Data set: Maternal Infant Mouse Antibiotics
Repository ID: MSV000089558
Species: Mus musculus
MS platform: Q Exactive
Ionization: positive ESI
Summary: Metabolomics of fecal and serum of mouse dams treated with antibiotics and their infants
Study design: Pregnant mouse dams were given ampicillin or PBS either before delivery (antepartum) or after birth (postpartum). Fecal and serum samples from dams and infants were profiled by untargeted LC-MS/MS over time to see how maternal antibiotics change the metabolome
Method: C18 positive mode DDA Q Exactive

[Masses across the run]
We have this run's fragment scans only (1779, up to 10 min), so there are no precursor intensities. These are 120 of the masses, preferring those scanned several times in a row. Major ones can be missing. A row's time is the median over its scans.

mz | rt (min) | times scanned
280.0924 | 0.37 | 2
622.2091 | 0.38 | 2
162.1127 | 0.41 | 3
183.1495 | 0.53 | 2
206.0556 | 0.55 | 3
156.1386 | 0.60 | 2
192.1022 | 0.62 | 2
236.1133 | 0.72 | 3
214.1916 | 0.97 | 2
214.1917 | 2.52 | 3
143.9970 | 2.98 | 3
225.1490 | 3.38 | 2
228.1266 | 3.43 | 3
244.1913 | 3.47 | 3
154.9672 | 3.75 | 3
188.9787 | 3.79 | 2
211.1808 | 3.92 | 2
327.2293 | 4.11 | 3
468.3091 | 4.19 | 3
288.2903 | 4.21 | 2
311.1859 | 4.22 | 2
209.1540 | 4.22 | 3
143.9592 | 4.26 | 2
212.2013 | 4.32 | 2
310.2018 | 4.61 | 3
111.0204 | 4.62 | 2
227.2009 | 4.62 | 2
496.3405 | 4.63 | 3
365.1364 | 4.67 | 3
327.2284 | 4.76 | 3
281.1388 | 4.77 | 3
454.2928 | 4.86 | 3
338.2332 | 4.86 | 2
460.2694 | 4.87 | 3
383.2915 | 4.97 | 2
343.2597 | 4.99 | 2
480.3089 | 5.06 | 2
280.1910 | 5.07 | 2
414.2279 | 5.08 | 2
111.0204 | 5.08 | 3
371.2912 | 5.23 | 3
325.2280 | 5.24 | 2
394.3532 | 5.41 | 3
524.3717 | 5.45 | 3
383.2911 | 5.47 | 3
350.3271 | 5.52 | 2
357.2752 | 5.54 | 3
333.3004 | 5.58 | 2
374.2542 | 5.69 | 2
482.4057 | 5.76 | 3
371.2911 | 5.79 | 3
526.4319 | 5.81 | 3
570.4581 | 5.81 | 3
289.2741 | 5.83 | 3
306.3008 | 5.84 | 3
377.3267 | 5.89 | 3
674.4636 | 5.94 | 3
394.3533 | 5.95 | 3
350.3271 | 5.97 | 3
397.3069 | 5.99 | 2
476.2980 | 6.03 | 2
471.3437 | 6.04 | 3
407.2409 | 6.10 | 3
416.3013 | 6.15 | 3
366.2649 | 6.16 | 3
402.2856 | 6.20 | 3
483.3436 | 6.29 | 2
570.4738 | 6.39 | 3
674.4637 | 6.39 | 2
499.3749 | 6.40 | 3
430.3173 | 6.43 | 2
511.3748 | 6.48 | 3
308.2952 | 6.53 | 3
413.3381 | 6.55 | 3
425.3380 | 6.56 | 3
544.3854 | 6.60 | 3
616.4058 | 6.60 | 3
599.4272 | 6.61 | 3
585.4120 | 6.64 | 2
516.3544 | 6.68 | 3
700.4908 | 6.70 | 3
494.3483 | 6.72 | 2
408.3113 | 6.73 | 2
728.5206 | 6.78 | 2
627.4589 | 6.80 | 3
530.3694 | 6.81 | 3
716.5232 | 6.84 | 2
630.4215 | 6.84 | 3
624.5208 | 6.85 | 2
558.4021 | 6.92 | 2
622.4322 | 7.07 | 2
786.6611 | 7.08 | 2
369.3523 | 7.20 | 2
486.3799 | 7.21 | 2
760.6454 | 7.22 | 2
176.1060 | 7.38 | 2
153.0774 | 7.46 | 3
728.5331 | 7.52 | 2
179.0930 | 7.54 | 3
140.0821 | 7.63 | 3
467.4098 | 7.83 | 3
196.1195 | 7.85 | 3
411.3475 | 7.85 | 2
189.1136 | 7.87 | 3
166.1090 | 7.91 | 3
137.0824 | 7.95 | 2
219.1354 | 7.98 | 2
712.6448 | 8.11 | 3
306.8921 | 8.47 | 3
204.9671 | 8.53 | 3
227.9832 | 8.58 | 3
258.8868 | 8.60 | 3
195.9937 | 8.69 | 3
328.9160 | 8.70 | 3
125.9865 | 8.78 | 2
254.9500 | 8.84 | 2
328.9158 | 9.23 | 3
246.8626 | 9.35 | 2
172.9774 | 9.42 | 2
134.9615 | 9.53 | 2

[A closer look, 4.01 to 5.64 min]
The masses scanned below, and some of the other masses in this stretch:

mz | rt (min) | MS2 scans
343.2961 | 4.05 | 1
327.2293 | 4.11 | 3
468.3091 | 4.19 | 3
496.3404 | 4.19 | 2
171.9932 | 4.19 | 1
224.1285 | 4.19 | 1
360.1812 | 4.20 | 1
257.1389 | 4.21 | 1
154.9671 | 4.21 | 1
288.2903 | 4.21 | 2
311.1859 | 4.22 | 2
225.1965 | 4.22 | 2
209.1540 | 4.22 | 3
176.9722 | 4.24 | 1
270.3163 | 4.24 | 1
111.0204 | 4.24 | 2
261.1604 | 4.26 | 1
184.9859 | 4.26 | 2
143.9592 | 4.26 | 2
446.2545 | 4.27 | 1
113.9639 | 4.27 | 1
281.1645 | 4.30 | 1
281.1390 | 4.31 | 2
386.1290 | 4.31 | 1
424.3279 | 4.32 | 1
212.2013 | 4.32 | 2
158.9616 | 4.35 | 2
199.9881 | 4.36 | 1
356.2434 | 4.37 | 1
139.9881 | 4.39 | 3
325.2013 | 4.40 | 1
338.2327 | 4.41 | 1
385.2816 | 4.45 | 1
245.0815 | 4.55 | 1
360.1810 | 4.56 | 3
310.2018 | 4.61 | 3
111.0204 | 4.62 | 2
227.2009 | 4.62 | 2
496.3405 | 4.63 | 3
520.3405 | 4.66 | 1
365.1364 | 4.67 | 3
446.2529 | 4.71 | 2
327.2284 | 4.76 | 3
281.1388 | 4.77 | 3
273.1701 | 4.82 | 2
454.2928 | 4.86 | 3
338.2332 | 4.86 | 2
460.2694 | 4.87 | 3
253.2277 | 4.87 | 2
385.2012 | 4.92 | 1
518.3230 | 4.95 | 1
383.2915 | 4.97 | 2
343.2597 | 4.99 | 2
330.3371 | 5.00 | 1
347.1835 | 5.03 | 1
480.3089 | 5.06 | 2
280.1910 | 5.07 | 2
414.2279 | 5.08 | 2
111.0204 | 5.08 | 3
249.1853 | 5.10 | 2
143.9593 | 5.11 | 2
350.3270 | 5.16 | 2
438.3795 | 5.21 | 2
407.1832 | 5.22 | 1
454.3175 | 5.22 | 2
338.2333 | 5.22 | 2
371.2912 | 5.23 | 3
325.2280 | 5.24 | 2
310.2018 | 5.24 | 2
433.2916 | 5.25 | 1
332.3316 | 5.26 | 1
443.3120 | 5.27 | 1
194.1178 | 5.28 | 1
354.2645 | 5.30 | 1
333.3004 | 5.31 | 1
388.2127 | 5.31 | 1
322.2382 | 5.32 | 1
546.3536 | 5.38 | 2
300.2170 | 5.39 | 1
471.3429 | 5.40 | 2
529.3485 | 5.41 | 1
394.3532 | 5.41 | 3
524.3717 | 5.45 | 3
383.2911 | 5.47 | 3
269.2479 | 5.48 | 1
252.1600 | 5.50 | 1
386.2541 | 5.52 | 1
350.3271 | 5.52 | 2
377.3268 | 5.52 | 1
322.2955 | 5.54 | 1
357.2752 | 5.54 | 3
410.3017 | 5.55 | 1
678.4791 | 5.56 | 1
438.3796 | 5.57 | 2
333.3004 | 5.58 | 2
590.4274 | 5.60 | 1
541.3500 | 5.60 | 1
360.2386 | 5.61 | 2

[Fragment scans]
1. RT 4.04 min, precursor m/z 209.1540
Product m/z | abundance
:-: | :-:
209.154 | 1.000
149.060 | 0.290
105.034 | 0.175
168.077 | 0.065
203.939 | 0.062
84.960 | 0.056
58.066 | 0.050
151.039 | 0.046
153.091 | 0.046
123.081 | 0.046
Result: Ion formula probably C13H21O2+.

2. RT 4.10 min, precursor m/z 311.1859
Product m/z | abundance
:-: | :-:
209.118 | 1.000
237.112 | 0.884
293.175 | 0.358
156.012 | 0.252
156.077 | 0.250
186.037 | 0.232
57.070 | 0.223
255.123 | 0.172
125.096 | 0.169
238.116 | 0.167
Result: Ion formula probably C17H27O5+.
Peak formulas, by exact mass:
293.175 C17H25O4+ (loss of H2O)
255.123 C13H19O5+ (loss of C4H8)
237.112 C13H17O4+ (loss of C4H10O)
209.118 C12H17O3+
125.096 C8H13O+
57.070 C4H9+

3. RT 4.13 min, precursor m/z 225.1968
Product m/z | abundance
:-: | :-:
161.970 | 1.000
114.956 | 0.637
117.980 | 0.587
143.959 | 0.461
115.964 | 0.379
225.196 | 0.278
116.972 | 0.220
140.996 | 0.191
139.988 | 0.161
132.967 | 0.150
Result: Ion formula probably C13H25N2O+. A better scan would help confirm this. Much of the strong signal is not assigned to this ion.

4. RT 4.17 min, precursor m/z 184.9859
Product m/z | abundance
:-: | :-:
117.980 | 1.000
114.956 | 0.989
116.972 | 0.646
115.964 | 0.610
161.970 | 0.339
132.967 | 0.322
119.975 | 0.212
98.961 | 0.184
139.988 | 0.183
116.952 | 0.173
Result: Reads as inorganic or metal-containing ion.

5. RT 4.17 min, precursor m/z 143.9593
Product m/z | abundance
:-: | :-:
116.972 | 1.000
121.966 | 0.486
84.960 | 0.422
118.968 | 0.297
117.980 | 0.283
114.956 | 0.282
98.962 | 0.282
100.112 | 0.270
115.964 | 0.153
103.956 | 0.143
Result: Reads as inorganic or metal-containing ion.

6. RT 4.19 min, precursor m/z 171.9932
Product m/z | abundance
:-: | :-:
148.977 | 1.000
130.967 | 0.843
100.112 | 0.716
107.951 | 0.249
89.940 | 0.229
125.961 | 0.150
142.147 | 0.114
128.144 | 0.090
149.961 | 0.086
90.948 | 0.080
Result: Reads as inorganic or metal-containing ion.

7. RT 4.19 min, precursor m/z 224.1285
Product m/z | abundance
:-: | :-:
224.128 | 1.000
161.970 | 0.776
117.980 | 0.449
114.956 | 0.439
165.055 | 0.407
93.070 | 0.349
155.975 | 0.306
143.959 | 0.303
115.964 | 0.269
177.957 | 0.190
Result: Ion formula C12H18NO3+; adduct and structure open. A better scan would help confirm this. Much of the strong signal is not assigned to this ion.

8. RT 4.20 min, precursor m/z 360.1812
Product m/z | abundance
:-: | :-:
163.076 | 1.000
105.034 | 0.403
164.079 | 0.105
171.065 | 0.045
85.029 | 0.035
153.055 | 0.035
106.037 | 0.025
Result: Tentatively Di(propylene glycol) dibenzoate, CC(COCC(C)OC(=O)c1ccccc1)OC(=O)c1ccccc1 (C20H22O5, [M+NH4]+). Likely class: Benzene and substituted derivatives.
Peak formulas, by exact mass:
171.065 C8H11O4+
163.076 C10H11O2+
105.034 C7H5O+
Chance of each structure for C20H22O5 [M+NH4]+:
Di(propylene glycol) dibenzoate, CC(COCC(C)OC(=O)c1ccccc1)OC(=O)c1ccccc1 (0.62)
2-(2-benzoyloxypropoxy)propyl benzoate, CC(COC(=O)c1ccccc1)OCC(C)OC(=O)c1ccccc1 (0.14)
2-(1-benzoyloxypropan-2-yloxy)propyl benzoate, CC(COC(=O)c1ccccc1)OC(C)COC(=O)c1ccccc1 (0.06)
3-(3-benzoyloxypropoxy)propyl benzoate, O=C(OCCCOCCCOC(=O)c1ccccc1)c1ccccc1 (0.04)
other (0.14)

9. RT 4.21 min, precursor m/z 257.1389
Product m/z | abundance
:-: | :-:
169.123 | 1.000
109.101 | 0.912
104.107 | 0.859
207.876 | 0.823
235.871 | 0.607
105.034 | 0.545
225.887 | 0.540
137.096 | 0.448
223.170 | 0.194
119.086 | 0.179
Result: Likely formula C13H20O5 ([M+H]+, ion C13H21O5+).
Peak formulas, by exact mass:
169.123 C10H17O2+ (loss of C3H4O3)
137.096 C9H13O+
119.086 C9H11+
109.101 C8H13+
105.034 C7H5O+
Chance of each structure for C13H20O5 [M+H]+:
COC(=O)C1(C)CCC(C(=O)OC(C)=O)C1(C)C (0.11)
other (0.89)

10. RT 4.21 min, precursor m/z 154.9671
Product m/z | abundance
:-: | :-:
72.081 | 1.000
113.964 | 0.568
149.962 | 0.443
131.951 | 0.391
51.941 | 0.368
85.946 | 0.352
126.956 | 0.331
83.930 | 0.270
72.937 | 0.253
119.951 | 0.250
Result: Reads as inorganic or metal-containing ion.

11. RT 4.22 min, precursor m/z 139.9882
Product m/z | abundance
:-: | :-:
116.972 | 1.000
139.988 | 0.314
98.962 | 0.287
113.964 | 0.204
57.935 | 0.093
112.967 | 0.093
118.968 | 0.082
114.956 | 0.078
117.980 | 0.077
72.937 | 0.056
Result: Reads as inorganic or metal-containing ion.

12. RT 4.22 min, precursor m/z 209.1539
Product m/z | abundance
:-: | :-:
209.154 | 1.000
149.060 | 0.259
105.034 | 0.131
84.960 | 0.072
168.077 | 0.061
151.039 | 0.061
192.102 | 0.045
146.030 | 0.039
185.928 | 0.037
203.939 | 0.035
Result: Ion formula probably C13H21O2+. A better scan would help confirm this.

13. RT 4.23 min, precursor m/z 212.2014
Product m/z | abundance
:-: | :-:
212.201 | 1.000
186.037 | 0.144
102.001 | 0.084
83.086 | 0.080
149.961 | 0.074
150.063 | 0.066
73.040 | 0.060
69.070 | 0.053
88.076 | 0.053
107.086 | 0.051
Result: Ion formula probably C13H26NO+.

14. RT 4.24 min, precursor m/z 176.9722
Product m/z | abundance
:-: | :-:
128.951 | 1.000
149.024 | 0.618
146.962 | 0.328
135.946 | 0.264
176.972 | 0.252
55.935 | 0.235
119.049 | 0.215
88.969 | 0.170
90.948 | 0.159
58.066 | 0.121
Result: Reads as inorganic or metal-containing ion.

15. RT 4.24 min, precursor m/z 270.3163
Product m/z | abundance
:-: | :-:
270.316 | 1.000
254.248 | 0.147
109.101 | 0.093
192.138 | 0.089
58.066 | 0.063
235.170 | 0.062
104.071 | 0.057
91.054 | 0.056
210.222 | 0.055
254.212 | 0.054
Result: Ion formula C18H40N+; adduct and structure open. A better scan would help confirm this.

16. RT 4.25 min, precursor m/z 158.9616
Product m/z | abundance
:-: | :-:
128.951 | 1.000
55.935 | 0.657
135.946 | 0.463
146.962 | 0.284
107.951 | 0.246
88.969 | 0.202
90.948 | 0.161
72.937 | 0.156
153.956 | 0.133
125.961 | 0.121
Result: Reads as salt cluster ion.

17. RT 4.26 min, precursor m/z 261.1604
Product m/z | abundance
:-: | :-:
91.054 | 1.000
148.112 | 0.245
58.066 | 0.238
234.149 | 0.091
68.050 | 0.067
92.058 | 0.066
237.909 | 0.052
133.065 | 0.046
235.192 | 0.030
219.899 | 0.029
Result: Likely formula C15H20N2O2 ([M+H]+, ion C15H21N2O2+).
Peak formulas, by exact mass:
234.149 C14H20NO2+ (loss of HCN)
148.112 C10H14N+
133.065 C9H9O+
91.054 C7H7+
68.050 C4H6N+
58.066 C3H8N+

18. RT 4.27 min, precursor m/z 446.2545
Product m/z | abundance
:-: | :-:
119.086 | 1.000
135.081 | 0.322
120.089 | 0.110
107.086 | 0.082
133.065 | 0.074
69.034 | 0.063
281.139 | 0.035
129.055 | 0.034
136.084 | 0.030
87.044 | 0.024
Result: Likely formula C25H32O6 ([M+NH4]+, ion C25H36NO6+).
Peak formulas, by exact mass:
135.081 C9H11O+
133.065 C9H9O+
119.086 C9H11+
107.086 C8H11+
69.034 C4H5O+
Chance of each structure for C25H32O6 [M+NH4]+:
Cc1ccc(C2OC(C(O)CO)C3OC(c4ccc(C)c(C)c4)OC(C)C3O2)cc1C (0.13)
Cc1ccc(C2OC3COC(c4ccc(C(C)C)cc4)OC3C(C(O)CO)O2)cc1C (0.09)
Cc1ccc(C2OCC3OC(c4ccc(C(C)C)cc4)OC(C(O)CO)C3O2)cc1C (0.05)
other (0.73)

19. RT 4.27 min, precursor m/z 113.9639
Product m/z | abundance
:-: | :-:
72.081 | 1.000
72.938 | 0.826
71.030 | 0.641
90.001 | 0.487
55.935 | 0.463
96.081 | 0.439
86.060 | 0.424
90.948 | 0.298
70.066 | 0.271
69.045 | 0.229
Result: No annotation.

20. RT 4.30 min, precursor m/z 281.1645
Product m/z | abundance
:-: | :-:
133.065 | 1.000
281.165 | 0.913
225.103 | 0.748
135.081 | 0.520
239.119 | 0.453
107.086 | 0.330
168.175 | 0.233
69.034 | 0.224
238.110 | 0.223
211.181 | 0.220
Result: Ion formula probably C18H21N2O+. A better scan would help confirm this.
Peak formulas, by exact mass:
281.165 C18H21N2O+ (precursor)
239.119 C15H15N2O+ (loss of C3H6)
238.110 C15H14N2O+•
225.103 C14H13N2O+ (loss of C4H8)
135.081 C9H11O+
133.065 C9H9O+
107.086 C8H11+
69.034 C4H5O+

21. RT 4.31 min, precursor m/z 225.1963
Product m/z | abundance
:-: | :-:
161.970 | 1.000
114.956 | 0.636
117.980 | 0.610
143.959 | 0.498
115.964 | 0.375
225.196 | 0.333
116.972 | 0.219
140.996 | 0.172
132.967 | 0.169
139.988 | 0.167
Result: Ion formula C13H25N2O+; adduct and structure open. A better scan would help confirm this. Much of the strong signal is not assigned to this ion.

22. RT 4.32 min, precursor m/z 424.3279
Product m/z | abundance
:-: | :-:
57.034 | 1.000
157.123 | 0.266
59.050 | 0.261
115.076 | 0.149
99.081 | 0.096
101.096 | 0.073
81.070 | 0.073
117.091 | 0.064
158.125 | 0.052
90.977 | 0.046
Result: Tentatively C=CCOCC(C)OCC(C)OCC(C)OCC(C)OCC(C)OCC(C)O (C21H42O7, [M+NH4]+). Likely class: Organooxygen compounds.
Peak formulas, by exact mass:
157.123 C9H17O2+
117.091 C6H13O2+
115.076 C6H11O2+
101.096 C6H13O+
99.081 C6H11O+
81.070 C6H9+
59.050 C3H7O+
57.034 C3H5O+
Chance of each structure for C21H42O7 [M+NH4]+:
C=CCOCC(C)OCC(C)OCC(C)OCC(C)OCC(C)OCC(C)O (0.59)
C=CCOC(C)COC(C)COC(C)COC(C)COC(C)COC(C)CO (in silico) (0.03)
other (0.38)

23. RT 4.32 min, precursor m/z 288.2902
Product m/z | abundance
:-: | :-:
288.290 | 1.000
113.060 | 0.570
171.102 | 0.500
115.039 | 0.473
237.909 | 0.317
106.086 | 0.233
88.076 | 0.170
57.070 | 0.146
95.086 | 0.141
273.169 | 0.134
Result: Ion formula C17H38NO2+; adduct and structure open.

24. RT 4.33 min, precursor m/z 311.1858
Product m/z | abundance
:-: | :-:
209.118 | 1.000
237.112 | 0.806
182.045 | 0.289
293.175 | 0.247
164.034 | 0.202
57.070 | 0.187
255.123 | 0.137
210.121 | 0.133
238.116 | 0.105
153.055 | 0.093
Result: Ion formula probably C17H27O5+.
Peak formulas, by exact mass:
293.175 C17H25O4+ (loss of H2O)
255.123 C13H19O5+ (loss of C4H8)
237.112 C13H17O4+ (loss of C4H10O)
209.118 C12H17O3+
153.055 C8H9O3+
57.070 C4H9+

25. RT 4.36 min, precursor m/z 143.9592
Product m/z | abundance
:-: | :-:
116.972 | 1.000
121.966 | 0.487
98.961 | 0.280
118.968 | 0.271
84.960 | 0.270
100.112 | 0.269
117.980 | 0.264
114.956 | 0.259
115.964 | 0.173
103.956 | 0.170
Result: Reads as inorganic or metal-containing ion.

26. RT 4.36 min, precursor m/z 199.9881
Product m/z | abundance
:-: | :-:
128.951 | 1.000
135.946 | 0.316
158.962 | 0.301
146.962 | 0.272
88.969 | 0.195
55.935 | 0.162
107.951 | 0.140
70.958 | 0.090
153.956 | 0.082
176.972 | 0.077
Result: Reads as inorganic or metal-containing ion.

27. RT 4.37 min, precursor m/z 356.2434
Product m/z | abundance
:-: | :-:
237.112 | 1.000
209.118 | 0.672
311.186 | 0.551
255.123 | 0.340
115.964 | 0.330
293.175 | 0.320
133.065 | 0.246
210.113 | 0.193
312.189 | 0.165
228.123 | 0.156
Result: Ion formula C19H34NO5+; adduct and structure open. Another ion of the same compound would help confirm this.
Peak formulas, by exact mass:
311.186 C17H27O5+ (loss of C2H7N)
293.175 C17H25O4+
255.123 C13H19O5+
228.123 C11H18NO4+
210.113 C11H16NO3+
209.118 C12H17O3+
133.065 C9H9O+

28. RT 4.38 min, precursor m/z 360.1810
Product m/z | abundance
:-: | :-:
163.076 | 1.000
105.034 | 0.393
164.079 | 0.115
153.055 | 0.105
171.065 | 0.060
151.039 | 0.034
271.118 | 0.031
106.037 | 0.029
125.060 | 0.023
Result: Tentatively Di(propylene glycol) dibenzoate, CC(COCC(C)OC(=O)c1ccccc1)OC(=O)c1ccccc1 (C20H22O5, [M+NH4]+). Likely class: Benzene and substituted derivatives.
Peak formulas, by exact mass:
171.065 C8H11O4+
163.076 C10H11O2+
153.055 C8H9O3+
105.034 C7H5O+
Chance of each structure for C20H22O5 [M+NH4]+:
Di(propylene glycol) dibenzoate, CC(COCC(C)OC(=O)c1ccccc1)OC(=O)c1ccccc1 (0.61)
2-(2-benzoyloxypropoxy)propyl benzoate, CC(COC(=O)c1ccccc1)OCC(C)OC(=O)c1ccccc1 (0.14)
2-(1-benzoyloxypropan-2-yloxy)propyl benzoate, CC(COC(=O)c1ccccc1)OC(C)COC(=O)c1ccccc1 (0.06)
3-(3-benzoyloxypropoxy)propyl benzoate, O=C(OCCCOCCCOC(=O)c1ccccc1)c1ccccc1 (0.04)
other (0.15)

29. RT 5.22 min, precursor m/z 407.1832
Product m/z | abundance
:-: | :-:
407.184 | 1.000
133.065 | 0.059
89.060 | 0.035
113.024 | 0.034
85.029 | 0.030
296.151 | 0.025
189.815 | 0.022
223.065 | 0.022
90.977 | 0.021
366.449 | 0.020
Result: Ion formula probably C23H28NaO5+. Another ion of the same compound would help confirm this.

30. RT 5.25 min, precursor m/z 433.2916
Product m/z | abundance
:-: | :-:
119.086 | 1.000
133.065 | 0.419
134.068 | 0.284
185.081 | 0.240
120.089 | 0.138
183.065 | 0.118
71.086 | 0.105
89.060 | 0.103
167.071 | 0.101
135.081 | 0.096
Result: Fragments with one fitting formula: 135.081 C9H11O+, 119.086 C9H11+, 89.060 C4H9O2+, 71.086 C5H11+. Candidate ion formulas, none certain: C21H41N2O7+ 0.49.

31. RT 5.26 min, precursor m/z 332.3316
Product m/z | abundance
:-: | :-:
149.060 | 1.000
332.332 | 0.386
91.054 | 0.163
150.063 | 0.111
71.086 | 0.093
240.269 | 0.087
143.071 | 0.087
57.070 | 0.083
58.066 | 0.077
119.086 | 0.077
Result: Ion formula C23H42N+; adduct and structure open. Much of the strong signal is not assigned to this ion.

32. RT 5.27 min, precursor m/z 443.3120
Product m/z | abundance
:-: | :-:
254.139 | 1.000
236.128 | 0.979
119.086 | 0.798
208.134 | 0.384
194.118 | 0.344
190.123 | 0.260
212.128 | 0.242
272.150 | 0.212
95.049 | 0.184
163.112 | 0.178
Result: Candidate ion formulas, none certain: C23H43N2O6+ 0.72. Under C23H43N2O6+: assigned ions: 272.150 C13H22NO5+, 254.139 C13H20NO4+, 236.128 C13H18NO3+, 212.128 C11H18NO3+, 208.134 C12H18NO2+, 194.118 C11H16NO2+, 190.123 C12H16NO+, 163.112 C11H15O+, 119.086 C9H11+, 95.049 C6H7O+.

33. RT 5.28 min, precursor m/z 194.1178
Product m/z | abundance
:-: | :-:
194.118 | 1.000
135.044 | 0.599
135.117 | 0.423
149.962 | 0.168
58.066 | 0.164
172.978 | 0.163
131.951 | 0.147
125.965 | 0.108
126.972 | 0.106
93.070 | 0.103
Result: Likely formula C11H15NO2 ([M+H]+, ion C11H16NO2+). A better scan would help confirm this.
Peak formulas, by exact mass:
194.118 C11H16NO2+ (precursor)
135.117 C10H15+ (loss of CHNO2)
135.044 C8H7O2+ (loss of C3H9N)
93.070 C7H9+
58.066 C3H8N+
Chance of each structure for C11H15NO2 [M+H]+:
1,3-Benzodioxolylbutanamine, CCC(N)Cc1ccc2c(c1)OCO2 (0.10)
CNC(C)Cc1cccc(C(=O)O)c1 (in silico) (0.03)
other (0.87)

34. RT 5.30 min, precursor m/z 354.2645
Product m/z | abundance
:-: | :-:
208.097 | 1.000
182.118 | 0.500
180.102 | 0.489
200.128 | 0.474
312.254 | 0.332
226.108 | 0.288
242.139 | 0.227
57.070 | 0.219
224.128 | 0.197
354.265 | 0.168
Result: Likely formula C20H35NO4 ([M+H]+, ion C20H36NO4+).
Peak formulas, by exact mass:
354.265 C20H36NO4+ (precursor)
312.254 C18H34NO3+ (loss of C2H2O)
242.139 C12H20NO4+
226.108 C11H16NO4+
224.128 C12H18NO3+
200.128 C10H18NO3+
182.118 C10H16NO2+
180.102 C10H14NO2+
57.070 C4H9+

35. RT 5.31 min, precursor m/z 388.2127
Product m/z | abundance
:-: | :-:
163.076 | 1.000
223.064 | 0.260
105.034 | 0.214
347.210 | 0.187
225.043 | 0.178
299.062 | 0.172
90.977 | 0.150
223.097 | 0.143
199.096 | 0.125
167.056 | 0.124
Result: Ion formula probably C22H30NO5+.
Peak formulas, by exact mass:
347.210 C20H29NO4+•
223.097 C12H15O4+
199.096 C10H15O4+
163.076 C10H11O2+
105.034 C7H5O+

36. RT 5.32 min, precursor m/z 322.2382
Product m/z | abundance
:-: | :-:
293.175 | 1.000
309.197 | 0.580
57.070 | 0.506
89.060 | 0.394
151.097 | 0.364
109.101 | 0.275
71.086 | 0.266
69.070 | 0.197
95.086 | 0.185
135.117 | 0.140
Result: Likely formula C19H28O3 ([M+NH4]+, ion C19H32NO3+).
Peak formulas, by exact mass:
135.117 C10H15+
109.101 C8H13+
95.086 C7H11+
71.086 C5H11+
69.070 C5H9+
57.070 C4H9+

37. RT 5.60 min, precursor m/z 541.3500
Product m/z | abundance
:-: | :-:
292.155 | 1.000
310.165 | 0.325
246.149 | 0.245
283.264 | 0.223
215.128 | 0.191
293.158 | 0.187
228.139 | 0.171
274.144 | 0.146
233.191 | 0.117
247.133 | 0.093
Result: Candidate ion formulas, none certain: C28H49N2O8+ 0.36.

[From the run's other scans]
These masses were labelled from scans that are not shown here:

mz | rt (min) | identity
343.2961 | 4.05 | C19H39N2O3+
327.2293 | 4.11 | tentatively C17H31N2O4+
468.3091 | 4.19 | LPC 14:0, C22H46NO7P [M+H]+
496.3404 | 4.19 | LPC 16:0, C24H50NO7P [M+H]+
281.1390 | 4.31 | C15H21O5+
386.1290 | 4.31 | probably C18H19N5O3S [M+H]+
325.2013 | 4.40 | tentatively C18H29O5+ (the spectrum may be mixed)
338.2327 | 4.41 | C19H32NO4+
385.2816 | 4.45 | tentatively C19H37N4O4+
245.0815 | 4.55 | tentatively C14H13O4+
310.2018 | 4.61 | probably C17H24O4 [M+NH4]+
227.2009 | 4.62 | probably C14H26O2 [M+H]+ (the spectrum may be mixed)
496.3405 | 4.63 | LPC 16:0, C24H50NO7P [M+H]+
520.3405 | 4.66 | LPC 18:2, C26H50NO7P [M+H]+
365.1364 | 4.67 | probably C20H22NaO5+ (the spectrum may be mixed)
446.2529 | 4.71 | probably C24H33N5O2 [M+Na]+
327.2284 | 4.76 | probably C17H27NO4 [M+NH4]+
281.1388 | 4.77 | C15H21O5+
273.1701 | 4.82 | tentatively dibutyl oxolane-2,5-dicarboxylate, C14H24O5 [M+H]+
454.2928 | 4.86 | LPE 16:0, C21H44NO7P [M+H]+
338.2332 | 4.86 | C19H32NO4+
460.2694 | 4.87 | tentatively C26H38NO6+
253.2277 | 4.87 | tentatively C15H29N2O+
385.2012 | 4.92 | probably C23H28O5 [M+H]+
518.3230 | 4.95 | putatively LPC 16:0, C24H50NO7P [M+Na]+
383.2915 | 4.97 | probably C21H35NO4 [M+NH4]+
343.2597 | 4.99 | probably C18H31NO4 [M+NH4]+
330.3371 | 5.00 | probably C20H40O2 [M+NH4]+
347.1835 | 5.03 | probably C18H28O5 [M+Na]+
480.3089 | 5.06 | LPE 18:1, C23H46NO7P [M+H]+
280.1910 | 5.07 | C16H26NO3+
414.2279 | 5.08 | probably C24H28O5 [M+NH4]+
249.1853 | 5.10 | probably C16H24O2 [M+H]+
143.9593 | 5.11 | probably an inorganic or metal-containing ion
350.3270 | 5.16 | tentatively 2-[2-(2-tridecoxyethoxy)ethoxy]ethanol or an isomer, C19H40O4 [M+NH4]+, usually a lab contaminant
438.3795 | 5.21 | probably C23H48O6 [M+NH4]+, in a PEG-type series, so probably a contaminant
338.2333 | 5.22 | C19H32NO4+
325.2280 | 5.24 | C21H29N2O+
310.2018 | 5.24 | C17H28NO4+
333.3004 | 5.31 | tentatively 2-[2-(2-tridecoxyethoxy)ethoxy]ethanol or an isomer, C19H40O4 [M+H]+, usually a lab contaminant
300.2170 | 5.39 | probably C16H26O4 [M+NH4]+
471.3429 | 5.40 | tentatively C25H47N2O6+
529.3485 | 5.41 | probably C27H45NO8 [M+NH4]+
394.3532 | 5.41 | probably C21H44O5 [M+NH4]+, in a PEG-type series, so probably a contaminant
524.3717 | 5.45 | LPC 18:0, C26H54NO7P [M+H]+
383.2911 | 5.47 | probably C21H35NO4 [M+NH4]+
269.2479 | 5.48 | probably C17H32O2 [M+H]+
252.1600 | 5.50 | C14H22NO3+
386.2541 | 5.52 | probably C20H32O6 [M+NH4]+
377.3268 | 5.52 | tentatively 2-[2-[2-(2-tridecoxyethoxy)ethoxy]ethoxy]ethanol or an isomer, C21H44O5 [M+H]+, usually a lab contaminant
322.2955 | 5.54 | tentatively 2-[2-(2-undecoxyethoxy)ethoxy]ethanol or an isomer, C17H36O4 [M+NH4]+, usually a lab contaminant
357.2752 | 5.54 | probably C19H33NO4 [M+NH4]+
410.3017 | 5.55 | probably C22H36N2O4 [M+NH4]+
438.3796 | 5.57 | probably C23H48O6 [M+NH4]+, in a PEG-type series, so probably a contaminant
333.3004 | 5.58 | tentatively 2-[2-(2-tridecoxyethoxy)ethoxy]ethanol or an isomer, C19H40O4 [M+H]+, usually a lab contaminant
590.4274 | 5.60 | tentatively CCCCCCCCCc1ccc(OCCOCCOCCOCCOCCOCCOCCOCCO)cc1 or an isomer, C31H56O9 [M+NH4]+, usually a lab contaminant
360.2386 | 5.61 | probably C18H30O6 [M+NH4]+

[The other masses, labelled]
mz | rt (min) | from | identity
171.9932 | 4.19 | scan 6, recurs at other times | probably an inorganic or metal-containing ion (perhaps background, or a peak's tail)
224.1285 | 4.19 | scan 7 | probably C12H18NO3+ (the spectrum may be mixed)
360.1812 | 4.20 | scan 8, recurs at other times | tentatively Di(propylene glycol) dibenzoate, C20H22O5 [M+NH4]+, usually a lab contaminant (perhaps background, or a peak's tail)
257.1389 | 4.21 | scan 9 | probably C13H20O5 [M+H]+
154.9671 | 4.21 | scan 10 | probably an inorganic or metal-containing ion
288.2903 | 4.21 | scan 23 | probably C17H38NO2+
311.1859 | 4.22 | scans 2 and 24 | tentatively C17H27O5+
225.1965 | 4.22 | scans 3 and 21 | tentatively C13H25N2O+ (the spectrum may be mixed)
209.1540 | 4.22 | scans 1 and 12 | tentatively C13H21O2+
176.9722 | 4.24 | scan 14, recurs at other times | probably an inorganic or metal-containing ion (perhaps background, or a peak's tail)
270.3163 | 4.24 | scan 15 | probably C18H40N+
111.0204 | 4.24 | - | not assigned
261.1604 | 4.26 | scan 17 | probably C15H20N2O2 [M+H]+
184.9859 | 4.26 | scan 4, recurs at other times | probably an inorganic or metal-containing ion (perhaps background, or a peak's tail)
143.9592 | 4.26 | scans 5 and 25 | probably an inorganic or metal-containing ion
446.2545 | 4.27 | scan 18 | probably C25H32O6 [M+NH4]+
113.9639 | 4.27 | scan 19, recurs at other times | not assigned (perhaps background, or a peak's tail)
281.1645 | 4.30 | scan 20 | tentatively C18H21N2O+
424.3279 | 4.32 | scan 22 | tentatively C=CCOCC(C)OCC(C)OCC(C)OCC(C)OCC(C)OCC(C)O, C21H42O7 [M+NH4]+, usually a lab contaminant
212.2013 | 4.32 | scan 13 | tentatively C13H26NO+
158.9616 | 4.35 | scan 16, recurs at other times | probably a salt cluster ion (perhaps background, or a peak's tail)
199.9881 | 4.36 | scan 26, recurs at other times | probably an inorganic or metal-containing ion (perhaps background, or a peak's tail)
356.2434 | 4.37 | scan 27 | probably C19H34NO5+
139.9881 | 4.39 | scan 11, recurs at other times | probably an inorganic or metal-containing ion (perhaps background, or a peak's tail)
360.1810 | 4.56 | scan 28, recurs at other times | tentatively Di(propylene glycol) dibenzoate, C20H22O5 [M+NH4]+, usually a lab contaminant (perhaps background, or a peak's tail)
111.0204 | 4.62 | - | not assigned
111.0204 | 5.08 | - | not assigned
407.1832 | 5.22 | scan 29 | tentatively C23H28NaO5+
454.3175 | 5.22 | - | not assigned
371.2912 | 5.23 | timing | probably [M+NH4]+ of the molecule that gives 354.2645 (C20H35NO4)
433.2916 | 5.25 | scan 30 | not assigned
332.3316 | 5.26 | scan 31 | probably C23H42N+ (the spectrum may be mixed)
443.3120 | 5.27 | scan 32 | not assigned
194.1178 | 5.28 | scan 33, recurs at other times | probably C11H15NO2 [M+H]+ (perhaps background, or a peak's tail)
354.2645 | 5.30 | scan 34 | probably C20H35NO4 [M+H]+
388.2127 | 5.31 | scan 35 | tentatively C22H30NO5+
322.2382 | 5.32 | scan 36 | probably C19H28O3 [M+NH4]+
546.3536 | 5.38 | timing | probably [M+Na]+ of the molecule that gives 524.3717 (LPC 18:0)
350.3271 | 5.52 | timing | probably [M+NH4]+ of the molecule that gives 333.3004 (tentatively 2-[2-(2-tridecoxyethoxy)ethoxy]ethanol or an isomer), usually a lab contaminant
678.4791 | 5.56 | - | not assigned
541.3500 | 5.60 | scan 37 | not assigned

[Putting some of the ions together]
- At 5.30 min, 2 masses probably come from one molecule, C20H35NO4: 354.2645 [M+H]+ and 371.2912 [M+NH4]+.
- At 5.45 min, 2 masses probably come from one molecule, LPC 18:0 (C26H54NO7P): 524.3717 [M+H]+ and 546.3536 [M+Na]+.
- At 5.58 min, 2 masses probably come from one molecule, tentatively 2-[2-(2-tridecoxyethoxy)ethoxy]ethanol or an isomer (C19H40O4), usually a lab contaminant: 333.3004 [M+H]+ and 350.3271 [M+NH4]+.